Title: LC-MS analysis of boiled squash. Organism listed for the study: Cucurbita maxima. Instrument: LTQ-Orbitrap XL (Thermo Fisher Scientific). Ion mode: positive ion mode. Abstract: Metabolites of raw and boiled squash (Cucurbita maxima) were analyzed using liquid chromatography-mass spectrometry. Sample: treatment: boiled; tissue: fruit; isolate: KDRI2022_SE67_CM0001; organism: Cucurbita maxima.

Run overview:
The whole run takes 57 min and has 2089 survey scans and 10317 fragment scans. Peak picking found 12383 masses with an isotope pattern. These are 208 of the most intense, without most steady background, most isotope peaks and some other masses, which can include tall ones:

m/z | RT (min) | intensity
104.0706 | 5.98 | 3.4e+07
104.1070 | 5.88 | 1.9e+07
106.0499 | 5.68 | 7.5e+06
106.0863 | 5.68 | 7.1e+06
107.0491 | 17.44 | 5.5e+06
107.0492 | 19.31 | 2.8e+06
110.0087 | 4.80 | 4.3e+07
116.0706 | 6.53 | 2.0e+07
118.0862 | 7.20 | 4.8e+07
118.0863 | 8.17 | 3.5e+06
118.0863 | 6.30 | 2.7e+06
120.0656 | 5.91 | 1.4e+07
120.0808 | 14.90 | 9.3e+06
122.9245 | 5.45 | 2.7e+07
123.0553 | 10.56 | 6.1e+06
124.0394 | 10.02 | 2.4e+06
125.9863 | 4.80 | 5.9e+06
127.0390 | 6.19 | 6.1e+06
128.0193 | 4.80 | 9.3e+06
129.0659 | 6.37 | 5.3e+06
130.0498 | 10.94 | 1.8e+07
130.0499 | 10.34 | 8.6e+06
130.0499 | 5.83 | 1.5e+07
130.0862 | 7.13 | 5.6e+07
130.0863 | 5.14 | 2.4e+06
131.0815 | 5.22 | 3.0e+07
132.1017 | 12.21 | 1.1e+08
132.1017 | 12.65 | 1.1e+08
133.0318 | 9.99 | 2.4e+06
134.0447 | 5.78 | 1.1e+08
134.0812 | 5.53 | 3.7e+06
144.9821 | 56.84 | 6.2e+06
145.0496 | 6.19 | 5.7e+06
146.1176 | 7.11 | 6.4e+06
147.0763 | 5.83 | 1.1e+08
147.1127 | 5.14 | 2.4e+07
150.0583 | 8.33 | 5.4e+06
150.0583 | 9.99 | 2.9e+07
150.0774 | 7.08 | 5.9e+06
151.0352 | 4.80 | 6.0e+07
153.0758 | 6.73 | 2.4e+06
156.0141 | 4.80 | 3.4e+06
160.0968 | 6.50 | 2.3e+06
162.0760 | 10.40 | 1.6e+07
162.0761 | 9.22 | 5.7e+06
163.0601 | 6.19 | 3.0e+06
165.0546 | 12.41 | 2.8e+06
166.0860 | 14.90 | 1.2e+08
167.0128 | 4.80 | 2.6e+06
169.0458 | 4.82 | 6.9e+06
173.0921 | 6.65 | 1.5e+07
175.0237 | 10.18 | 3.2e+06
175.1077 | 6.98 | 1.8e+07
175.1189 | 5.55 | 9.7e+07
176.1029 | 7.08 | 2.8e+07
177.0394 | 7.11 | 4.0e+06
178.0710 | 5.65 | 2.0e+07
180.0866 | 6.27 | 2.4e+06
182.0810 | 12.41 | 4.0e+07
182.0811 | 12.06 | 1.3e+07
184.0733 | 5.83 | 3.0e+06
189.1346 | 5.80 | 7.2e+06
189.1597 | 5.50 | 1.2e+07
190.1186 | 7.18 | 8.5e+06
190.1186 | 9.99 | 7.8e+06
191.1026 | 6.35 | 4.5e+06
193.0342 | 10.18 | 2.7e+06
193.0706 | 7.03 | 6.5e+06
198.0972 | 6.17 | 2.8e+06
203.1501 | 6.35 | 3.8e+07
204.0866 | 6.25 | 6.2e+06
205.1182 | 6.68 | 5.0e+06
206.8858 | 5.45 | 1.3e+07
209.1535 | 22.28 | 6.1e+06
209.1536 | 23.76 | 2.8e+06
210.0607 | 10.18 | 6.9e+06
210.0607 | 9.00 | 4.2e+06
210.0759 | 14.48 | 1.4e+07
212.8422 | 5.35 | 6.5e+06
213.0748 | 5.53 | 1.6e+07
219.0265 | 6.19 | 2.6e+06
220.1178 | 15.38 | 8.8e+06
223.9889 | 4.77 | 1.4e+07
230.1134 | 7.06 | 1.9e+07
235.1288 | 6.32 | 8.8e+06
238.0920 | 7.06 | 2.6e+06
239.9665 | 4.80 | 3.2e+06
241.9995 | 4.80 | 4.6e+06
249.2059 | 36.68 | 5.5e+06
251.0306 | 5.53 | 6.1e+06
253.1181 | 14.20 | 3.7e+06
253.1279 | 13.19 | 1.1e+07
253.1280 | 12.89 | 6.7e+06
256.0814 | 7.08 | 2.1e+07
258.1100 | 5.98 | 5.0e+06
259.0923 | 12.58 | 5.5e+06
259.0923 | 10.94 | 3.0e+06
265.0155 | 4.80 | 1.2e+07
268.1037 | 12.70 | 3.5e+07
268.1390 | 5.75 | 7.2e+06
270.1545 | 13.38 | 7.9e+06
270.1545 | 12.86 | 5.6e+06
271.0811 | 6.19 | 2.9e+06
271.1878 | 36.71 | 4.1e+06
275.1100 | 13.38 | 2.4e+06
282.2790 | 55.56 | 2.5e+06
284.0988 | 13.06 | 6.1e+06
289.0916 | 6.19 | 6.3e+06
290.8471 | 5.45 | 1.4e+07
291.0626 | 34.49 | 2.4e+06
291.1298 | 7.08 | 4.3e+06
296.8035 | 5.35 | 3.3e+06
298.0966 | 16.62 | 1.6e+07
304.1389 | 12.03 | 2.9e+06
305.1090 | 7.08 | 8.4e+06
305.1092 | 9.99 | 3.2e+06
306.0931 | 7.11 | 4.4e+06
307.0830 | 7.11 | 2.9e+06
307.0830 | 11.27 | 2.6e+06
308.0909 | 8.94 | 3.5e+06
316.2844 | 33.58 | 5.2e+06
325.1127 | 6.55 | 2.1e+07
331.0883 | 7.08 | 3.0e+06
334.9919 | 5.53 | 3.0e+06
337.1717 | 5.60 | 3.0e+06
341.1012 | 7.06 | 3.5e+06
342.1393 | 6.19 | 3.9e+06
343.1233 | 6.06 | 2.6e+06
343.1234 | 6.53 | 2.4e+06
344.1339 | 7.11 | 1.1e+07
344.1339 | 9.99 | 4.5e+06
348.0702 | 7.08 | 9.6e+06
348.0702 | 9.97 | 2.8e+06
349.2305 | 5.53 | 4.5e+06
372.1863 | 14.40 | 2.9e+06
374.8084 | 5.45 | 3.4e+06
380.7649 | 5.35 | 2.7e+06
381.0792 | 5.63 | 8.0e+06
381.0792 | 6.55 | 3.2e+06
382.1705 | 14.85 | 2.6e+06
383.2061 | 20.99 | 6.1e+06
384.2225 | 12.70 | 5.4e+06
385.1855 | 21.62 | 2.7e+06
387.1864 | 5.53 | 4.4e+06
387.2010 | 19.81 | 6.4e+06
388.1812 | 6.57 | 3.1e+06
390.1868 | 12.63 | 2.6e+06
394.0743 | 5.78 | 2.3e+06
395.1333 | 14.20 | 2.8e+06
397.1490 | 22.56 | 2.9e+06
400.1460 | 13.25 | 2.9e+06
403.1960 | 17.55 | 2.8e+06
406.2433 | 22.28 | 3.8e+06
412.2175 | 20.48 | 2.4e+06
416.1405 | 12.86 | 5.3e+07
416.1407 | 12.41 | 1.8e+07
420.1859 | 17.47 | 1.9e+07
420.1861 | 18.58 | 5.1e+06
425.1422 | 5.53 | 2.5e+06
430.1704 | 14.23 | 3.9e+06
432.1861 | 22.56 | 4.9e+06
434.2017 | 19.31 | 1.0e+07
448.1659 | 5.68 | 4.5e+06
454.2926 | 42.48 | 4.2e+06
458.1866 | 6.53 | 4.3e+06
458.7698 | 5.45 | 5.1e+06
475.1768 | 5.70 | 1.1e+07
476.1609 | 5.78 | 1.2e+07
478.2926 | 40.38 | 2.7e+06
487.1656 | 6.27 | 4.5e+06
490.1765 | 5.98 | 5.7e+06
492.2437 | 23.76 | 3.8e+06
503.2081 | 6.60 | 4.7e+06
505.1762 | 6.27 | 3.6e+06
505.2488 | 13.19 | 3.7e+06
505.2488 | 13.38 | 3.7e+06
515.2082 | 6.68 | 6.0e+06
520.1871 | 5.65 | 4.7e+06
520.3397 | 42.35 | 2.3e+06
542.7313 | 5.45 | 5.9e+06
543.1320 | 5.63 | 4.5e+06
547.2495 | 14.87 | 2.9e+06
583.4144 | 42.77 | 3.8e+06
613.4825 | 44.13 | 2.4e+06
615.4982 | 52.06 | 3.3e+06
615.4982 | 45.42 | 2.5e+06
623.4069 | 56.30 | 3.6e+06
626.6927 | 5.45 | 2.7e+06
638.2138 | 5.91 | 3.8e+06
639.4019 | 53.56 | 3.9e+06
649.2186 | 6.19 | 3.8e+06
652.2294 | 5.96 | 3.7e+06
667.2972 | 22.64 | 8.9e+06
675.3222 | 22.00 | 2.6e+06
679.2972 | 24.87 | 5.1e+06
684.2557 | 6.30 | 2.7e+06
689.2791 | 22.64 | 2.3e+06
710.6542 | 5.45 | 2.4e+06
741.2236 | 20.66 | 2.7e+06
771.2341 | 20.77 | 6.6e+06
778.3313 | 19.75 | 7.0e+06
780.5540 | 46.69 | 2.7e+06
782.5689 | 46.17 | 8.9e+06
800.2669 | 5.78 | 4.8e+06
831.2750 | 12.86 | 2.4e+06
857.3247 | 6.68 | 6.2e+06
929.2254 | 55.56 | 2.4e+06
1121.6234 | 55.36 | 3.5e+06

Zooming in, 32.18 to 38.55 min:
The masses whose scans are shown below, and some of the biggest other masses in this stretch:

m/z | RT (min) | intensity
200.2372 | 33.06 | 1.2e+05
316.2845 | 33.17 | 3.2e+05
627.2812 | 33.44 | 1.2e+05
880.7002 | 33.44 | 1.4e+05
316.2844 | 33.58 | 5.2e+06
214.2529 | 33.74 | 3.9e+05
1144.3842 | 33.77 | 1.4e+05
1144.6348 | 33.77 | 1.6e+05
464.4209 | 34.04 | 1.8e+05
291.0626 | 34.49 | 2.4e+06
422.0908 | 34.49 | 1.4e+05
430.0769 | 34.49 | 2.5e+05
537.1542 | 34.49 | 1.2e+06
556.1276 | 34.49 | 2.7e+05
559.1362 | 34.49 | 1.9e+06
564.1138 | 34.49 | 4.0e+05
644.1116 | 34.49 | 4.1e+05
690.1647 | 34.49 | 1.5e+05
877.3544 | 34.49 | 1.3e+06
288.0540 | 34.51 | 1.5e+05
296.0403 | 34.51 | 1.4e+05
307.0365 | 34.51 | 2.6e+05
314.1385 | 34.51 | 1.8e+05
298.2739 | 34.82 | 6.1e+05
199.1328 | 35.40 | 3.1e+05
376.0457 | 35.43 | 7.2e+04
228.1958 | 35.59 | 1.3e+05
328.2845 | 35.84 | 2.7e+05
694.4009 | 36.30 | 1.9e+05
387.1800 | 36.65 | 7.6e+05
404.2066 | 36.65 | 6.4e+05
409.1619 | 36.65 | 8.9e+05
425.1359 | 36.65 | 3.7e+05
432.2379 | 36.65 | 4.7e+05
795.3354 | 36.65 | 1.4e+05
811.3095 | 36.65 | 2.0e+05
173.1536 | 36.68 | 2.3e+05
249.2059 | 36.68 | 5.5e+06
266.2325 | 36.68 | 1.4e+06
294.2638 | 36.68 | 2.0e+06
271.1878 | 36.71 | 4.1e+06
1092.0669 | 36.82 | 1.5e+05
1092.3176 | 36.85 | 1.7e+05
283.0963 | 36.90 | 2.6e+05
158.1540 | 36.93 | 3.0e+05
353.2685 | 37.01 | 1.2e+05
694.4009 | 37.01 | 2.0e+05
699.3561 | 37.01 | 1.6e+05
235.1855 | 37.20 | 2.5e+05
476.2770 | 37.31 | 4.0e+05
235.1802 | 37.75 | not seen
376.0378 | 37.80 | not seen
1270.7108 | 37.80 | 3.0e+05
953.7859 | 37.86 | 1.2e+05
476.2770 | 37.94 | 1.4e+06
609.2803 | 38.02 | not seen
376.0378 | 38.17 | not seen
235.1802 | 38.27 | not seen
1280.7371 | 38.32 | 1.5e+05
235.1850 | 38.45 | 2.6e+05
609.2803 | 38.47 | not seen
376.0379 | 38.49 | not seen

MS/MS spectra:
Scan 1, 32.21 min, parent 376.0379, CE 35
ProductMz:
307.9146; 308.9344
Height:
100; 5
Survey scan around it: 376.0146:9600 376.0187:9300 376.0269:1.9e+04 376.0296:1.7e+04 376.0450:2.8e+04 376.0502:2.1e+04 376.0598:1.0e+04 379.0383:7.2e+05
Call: Composition C15H17Cl3N3O2+; not identified further. A better scan would help confirm this. Some main peaks are unassigned, so the spectrum may be mixed.

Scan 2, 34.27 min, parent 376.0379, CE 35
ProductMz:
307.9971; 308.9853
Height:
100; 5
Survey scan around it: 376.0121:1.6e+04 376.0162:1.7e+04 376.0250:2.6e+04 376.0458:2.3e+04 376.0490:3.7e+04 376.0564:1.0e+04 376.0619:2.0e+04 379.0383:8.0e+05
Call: Tentative composition C15H17Cl3N3O2+. Some main peaks are unassigned, so the spectrum may be mixed.

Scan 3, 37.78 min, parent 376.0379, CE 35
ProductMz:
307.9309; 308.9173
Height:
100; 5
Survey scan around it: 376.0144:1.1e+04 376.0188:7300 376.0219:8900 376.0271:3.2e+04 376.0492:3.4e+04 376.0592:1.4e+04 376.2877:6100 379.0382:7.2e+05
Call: Tentative composition C15H17Cl3N3O2+. A better scan would help confirm this. Some main peaks are unassigned, so the spectrum may be mixed.

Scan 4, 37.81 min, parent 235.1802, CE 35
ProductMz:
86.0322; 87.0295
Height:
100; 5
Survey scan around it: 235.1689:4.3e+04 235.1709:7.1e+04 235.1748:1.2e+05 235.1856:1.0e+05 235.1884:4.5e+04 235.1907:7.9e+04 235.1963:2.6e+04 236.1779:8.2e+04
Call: Tentative composition C14H23N2O+. Some main peaks are unassigned, so the spectrum may be mixed.

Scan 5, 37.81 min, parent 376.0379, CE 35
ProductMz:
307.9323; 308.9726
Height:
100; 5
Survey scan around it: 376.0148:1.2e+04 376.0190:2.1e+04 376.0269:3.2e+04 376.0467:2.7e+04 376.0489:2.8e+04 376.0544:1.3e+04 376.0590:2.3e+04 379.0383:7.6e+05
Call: Tentative composition C15H17Cl3N3O2+. A better scan would help confirm this. Some main peaks are unassigned, so the spectrum may be mixed.

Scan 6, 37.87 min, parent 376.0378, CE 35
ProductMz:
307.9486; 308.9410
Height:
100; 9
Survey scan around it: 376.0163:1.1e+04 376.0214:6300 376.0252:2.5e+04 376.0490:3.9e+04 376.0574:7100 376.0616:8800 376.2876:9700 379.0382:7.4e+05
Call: Composition C15H17Cl3N3O2+; not identified further. A better scan would help confirm this. Some main peaks are unassigned, so the spectrum may be mixed.

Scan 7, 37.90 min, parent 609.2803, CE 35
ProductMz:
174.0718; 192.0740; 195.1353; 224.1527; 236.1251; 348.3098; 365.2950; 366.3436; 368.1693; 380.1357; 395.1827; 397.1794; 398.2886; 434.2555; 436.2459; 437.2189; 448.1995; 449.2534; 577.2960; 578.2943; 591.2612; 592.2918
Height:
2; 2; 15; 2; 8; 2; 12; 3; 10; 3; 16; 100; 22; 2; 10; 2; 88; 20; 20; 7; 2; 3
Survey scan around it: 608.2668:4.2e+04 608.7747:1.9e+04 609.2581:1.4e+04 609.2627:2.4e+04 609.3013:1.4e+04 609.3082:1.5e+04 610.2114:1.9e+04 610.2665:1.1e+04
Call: Tentatively Reserpine, COC(=O)C1C2CC3c4[nH]c5cc(OC)ccc5c4CCN3CC2CC(OC(=O)c2cc(OC)c(OC)c(OC)c2)C1OC (C33H40N2O9, [M+H]+).
Ranked candidates for C33H40N2O9 [M+H]+: Reserpine, COC(=O)C1C2CC3c4[nH]c5cc(OC)ccc5c4CCN3CC2CC(OC(=O)c2cc(OC)c(OC)c(OC)c2)C1OC 0.56; other 0.44
Peaks: 195.1353 = C7H19N2O4+; 365.2950 = C25H37N2+; 368.1693 = C18H26NO7+; 436.2459 = C27H34NO4+

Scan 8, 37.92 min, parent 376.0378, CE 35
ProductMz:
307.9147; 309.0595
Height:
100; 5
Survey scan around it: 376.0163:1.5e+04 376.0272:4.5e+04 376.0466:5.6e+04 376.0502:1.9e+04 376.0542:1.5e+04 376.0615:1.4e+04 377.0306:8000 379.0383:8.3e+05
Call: Composition C15H17Cl3N3O2+; not identified further. A better scan would help confirm this. Some main peaks are unassigned, so the spectrum may be mixed.

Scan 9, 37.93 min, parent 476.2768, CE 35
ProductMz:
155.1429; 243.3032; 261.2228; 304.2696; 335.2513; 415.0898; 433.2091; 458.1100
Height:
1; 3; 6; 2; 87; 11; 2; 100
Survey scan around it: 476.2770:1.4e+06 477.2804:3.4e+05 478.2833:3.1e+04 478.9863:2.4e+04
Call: Tentative composition C23H43NO7P+. Some main peaks are unassigned, so the spectrum may be mixed.

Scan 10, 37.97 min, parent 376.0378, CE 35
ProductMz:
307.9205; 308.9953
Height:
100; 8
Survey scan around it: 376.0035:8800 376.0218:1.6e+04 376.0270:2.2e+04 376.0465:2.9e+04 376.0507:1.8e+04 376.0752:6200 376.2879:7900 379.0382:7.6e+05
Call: Composition C15H17Cl3N3O2+; not identified further. A better scan would help confirm this. Some main peaks are unassigned, so the spectrum may be mixed.

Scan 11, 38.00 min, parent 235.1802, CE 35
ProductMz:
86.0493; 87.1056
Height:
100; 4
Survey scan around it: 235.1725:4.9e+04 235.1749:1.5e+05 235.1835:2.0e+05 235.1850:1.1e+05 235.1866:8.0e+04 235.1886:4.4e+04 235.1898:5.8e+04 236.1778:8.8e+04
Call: Tentative composition C14H23N2O+. Some main peaks are unassigned, so the spectrum may be mixed.

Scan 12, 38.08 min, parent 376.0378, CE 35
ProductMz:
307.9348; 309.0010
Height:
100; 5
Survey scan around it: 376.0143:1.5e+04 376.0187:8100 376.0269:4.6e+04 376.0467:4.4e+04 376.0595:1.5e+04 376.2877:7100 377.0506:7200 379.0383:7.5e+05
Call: Composition C15H17Cl3N3O2+; not identified further. A better scan would help confirm this. Some main peaks are unassigned, so the spectrum may be mixed.

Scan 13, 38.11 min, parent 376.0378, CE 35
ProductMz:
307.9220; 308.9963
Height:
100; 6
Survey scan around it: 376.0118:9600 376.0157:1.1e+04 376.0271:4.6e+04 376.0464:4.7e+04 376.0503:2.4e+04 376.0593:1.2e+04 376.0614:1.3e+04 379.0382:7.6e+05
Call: Tentative composition C15H17Cl3N3O2+. A better scan would help confirm this. Some main peaks are unassigned, so the spectrum may be mixed.

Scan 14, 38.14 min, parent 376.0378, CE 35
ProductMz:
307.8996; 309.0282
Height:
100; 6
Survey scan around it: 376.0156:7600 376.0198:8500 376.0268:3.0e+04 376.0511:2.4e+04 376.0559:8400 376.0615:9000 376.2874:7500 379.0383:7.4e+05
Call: Tentative composition C15H17Cl3N3O2+. A better scan would help confirm this. Some main peaks are unassigned, so the spectrum may be mixed.

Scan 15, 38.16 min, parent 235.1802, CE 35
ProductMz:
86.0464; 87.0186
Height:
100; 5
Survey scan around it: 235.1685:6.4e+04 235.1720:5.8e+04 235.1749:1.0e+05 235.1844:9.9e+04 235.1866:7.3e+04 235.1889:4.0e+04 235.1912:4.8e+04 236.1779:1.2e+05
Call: Tentative composition C14H23N2O+.

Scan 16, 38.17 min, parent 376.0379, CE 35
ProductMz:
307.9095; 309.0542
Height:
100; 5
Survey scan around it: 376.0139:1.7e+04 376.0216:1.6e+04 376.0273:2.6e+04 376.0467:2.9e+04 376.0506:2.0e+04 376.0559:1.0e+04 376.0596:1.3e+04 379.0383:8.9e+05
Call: Tentative composition C15H17Cl3N3O2+. A better scan would help confirm this. Some main peaks are unassigned, so the spectrum may be mixed.

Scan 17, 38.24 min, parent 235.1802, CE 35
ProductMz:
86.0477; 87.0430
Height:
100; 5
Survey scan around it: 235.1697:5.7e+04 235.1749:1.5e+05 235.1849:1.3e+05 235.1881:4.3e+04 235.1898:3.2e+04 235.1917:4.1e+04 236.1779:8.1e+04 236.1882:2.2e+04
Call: Tentative composition C14H23N2O+.

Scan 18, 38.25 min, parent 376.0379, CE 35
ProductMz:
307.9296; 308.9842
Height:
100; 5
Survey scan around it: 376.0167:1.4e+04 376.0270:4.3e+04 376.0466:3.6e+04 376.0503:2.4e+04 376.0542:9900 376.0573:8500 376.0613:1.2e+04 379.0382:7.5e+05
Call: Tentative composition C15H17Cl3N3O2+. A better scan would help confirm this. Some main peaks are unassigned, so the spectrum may be mixed.

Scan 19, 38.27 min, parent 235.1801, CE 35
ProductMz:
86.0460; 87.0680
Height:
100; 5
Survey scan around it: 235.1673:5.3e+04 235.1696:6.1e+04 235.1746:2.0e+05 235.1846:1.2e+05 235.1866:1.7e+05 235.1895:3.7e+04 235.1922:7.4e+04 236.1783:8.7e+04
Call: Tentative composition C14H23N2O+.

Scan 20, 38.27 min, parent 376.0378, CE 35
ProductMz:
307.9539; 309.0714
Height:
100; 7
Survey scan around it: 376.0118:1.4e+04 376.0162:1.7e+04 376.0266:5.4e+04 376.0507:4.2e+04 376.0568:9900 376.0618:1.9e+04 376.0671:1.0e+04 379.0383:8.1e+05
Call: Tentative composition C15H17Cl3N3O2+. A better scan would help confirm this. Some main peaks are unassigned, so the spectrum may be mixed.

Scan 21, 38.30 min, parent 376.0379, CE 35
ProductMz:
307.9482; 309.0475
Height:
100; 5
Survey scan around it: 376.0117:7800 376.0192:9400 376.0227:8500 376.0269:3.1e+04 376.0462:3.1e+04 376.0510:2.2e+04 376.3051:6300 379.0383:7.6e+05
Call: Tentative composition C15H17Cl3N3O2+. A better scan would help confirm this. Some main peaks are unassigned, so the spectrum may be mixed.

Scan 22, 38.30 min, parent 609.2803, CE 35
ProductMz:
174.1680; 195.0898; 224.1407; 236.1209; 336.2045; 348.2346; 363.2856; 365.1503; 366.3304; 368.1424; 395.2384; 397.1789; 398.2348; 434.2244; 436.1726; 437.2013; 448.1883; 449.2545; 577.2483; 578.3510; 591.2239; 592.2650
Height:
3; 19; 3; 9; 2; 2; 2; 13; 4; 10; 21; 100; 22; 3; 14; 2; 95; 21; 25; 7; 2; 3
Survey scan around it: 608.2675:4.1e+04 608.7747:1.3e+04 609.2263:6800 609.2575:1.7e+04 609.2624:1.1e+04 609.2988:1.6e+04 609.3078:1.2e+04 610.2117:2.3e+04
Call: Tentative composition C33H41N2O9+. A better scan would help confirm this.
Peaks: 365.1503 = C21H21N2O4+; 448.1883 = C30H26NO3+

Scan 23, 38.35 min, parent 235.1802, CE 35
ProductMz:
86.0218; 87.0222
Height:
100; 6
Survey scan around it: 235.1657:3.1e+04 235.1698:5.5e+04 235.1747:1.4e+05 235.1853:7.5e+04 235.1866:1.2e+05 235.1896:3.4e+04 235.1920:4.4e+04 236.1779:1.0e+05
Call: Tentative composition C14H23N2O+. Some main peaks are unassigned, so the spectrum may be mixed.

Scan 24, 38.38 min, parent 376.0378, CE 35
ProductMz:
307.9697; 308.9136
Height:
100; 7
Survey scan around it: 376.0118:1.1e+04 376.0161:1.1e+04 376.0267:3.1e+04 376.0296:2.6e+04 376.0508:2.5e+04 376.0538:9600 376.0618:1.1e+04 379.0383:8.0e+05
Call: Tentatively Prochloraz, CCCN(CCOc1c(Cl)cc(Cl)cc1Cl)C(=O)n1ccnc1 or a related isomer (C15H16Cl3N3O2, [M+H]+).
Ranked candidates for C15H16Cl3N3O2 [M+H]+: Prochloraz, CCCN(CCOc1c(Cl)cc(Cl)cc1Cl)C(=O)n1ccnc1 0.47; other 0.53

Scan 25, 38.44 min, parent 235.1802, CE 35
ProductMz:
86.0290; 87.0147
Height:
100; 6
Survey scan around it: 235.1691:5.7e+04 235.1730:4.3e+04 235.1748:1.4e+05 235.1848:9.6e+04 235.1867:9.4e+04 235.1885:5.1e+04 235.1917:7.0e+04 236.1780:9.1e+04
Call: Tentative composition C14H23N2O+. Some main peaks are unassigned, so the spectrum may be mixed.

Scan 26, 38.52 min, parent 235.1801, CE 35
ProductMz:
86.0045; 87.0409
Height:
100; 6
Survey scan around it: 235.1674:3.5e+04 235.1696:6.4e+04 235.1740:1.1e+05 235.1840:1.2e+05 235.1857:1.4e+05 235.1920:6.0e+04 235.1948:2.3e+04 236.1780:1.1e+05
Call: Tentative composition C14H23N2O+. Some main peaks are unassigned, so the spectrum may be mixed.

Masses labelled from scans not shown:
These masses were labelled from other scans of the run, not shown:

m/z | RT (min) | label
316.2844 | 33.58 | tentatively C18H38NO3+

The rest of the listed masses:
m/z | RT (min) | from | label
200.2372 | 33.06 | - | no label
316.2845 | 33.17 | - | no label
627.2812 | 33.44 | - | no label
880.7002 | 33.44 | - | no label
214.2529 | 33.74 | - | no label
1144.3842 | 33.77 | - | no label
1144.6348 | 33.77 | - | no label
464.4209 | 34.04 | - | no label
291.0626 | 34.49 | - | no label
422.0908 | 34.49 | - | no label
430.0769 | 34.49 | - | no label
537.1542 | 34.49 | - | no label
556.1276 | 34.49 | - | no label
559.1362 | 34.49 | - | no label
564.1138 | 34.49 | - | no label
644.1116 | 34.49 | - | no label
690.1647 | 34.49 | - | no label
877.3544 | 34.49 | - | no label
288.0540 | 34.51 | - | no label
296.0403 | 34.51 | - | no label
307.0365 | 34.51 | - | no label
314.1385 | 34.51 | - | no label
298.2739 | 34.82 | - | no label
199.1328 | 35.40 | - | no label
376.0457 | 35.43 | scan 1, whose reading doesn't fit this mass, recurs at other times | no label (perhaps background, or a peak's tail)
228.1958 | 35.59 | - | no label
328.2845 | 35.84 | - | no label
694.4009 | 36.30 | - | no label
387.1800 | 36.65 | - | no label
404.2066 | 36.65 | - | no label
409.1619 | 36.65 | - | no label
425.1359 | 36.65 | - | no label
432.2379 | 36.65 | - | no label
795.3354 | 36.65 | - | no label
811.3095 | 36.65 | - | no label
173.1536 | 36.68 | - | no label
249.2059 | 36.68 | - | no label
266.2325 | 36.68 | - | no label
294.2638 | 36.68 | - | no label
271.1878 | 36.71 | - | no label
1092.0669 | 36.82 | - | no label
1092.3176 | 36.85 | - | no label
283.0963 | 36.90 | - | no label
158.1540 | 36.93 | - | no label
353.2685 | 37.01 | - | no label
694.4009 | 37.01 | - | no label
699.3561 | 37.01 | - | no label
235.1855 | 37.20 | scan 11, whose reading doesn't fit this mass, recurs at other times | no label (perhaps background, or a peak's tail)
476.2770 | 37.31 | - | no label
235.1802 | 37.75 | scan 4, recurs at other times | tentatively C14H23N2O+ (the spectrum may be mixed) (not in the survey scan, so doubtful) (perhaps background, or a peak's tail)
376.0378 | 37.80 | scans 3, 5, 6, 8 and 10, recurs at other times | tentatively C15H17Cl3N3O2+ (the spectrum may be mixed) (not in the survey scan, so doubtful) (perhaps background, or a peak's tail)
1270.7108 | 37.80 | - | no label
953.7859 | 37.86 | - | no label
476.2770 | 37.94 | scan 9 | tentatively C23H43NO7P+ (the spectrum may be mixed)
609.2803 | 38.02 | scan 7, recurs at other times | tentatively Reserpine, C33H40N2O9 [M+H]+, often an added standard (not in the survey scan, so doubtful) (perhaps background, or a peak's tail)
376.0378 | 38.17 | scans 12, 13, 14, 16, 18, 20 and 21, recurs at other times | probably C15H17Cl3N3O2+ (the spectrum may be mixed) (not in the survey scan, so doubtful) (perhaps background, or a peak's tail)
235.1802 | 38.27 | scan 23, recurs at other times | tentatively C14H23N2O+ (the spectrum may be mixed) (not in the survey scan, so doubtful) (perhaps background, or a peak's tail)
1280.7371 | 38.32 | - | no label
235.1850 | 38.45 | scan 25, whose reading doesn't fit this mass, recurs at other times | no label (perhaps background, or a peak's tail)
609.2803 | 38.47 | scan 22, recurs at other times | tentatively C33H41N2O9+ (not in the survey scan, so doubtful) (perhaps background, or a peak's tail)
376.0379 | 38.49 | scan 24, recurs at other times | tentatively Prochloraz or an isomer, C15H16Cl3N3O2 [M+H]+ (not in the survey scan, so doubtful) (perhaps background, or a peak's tail)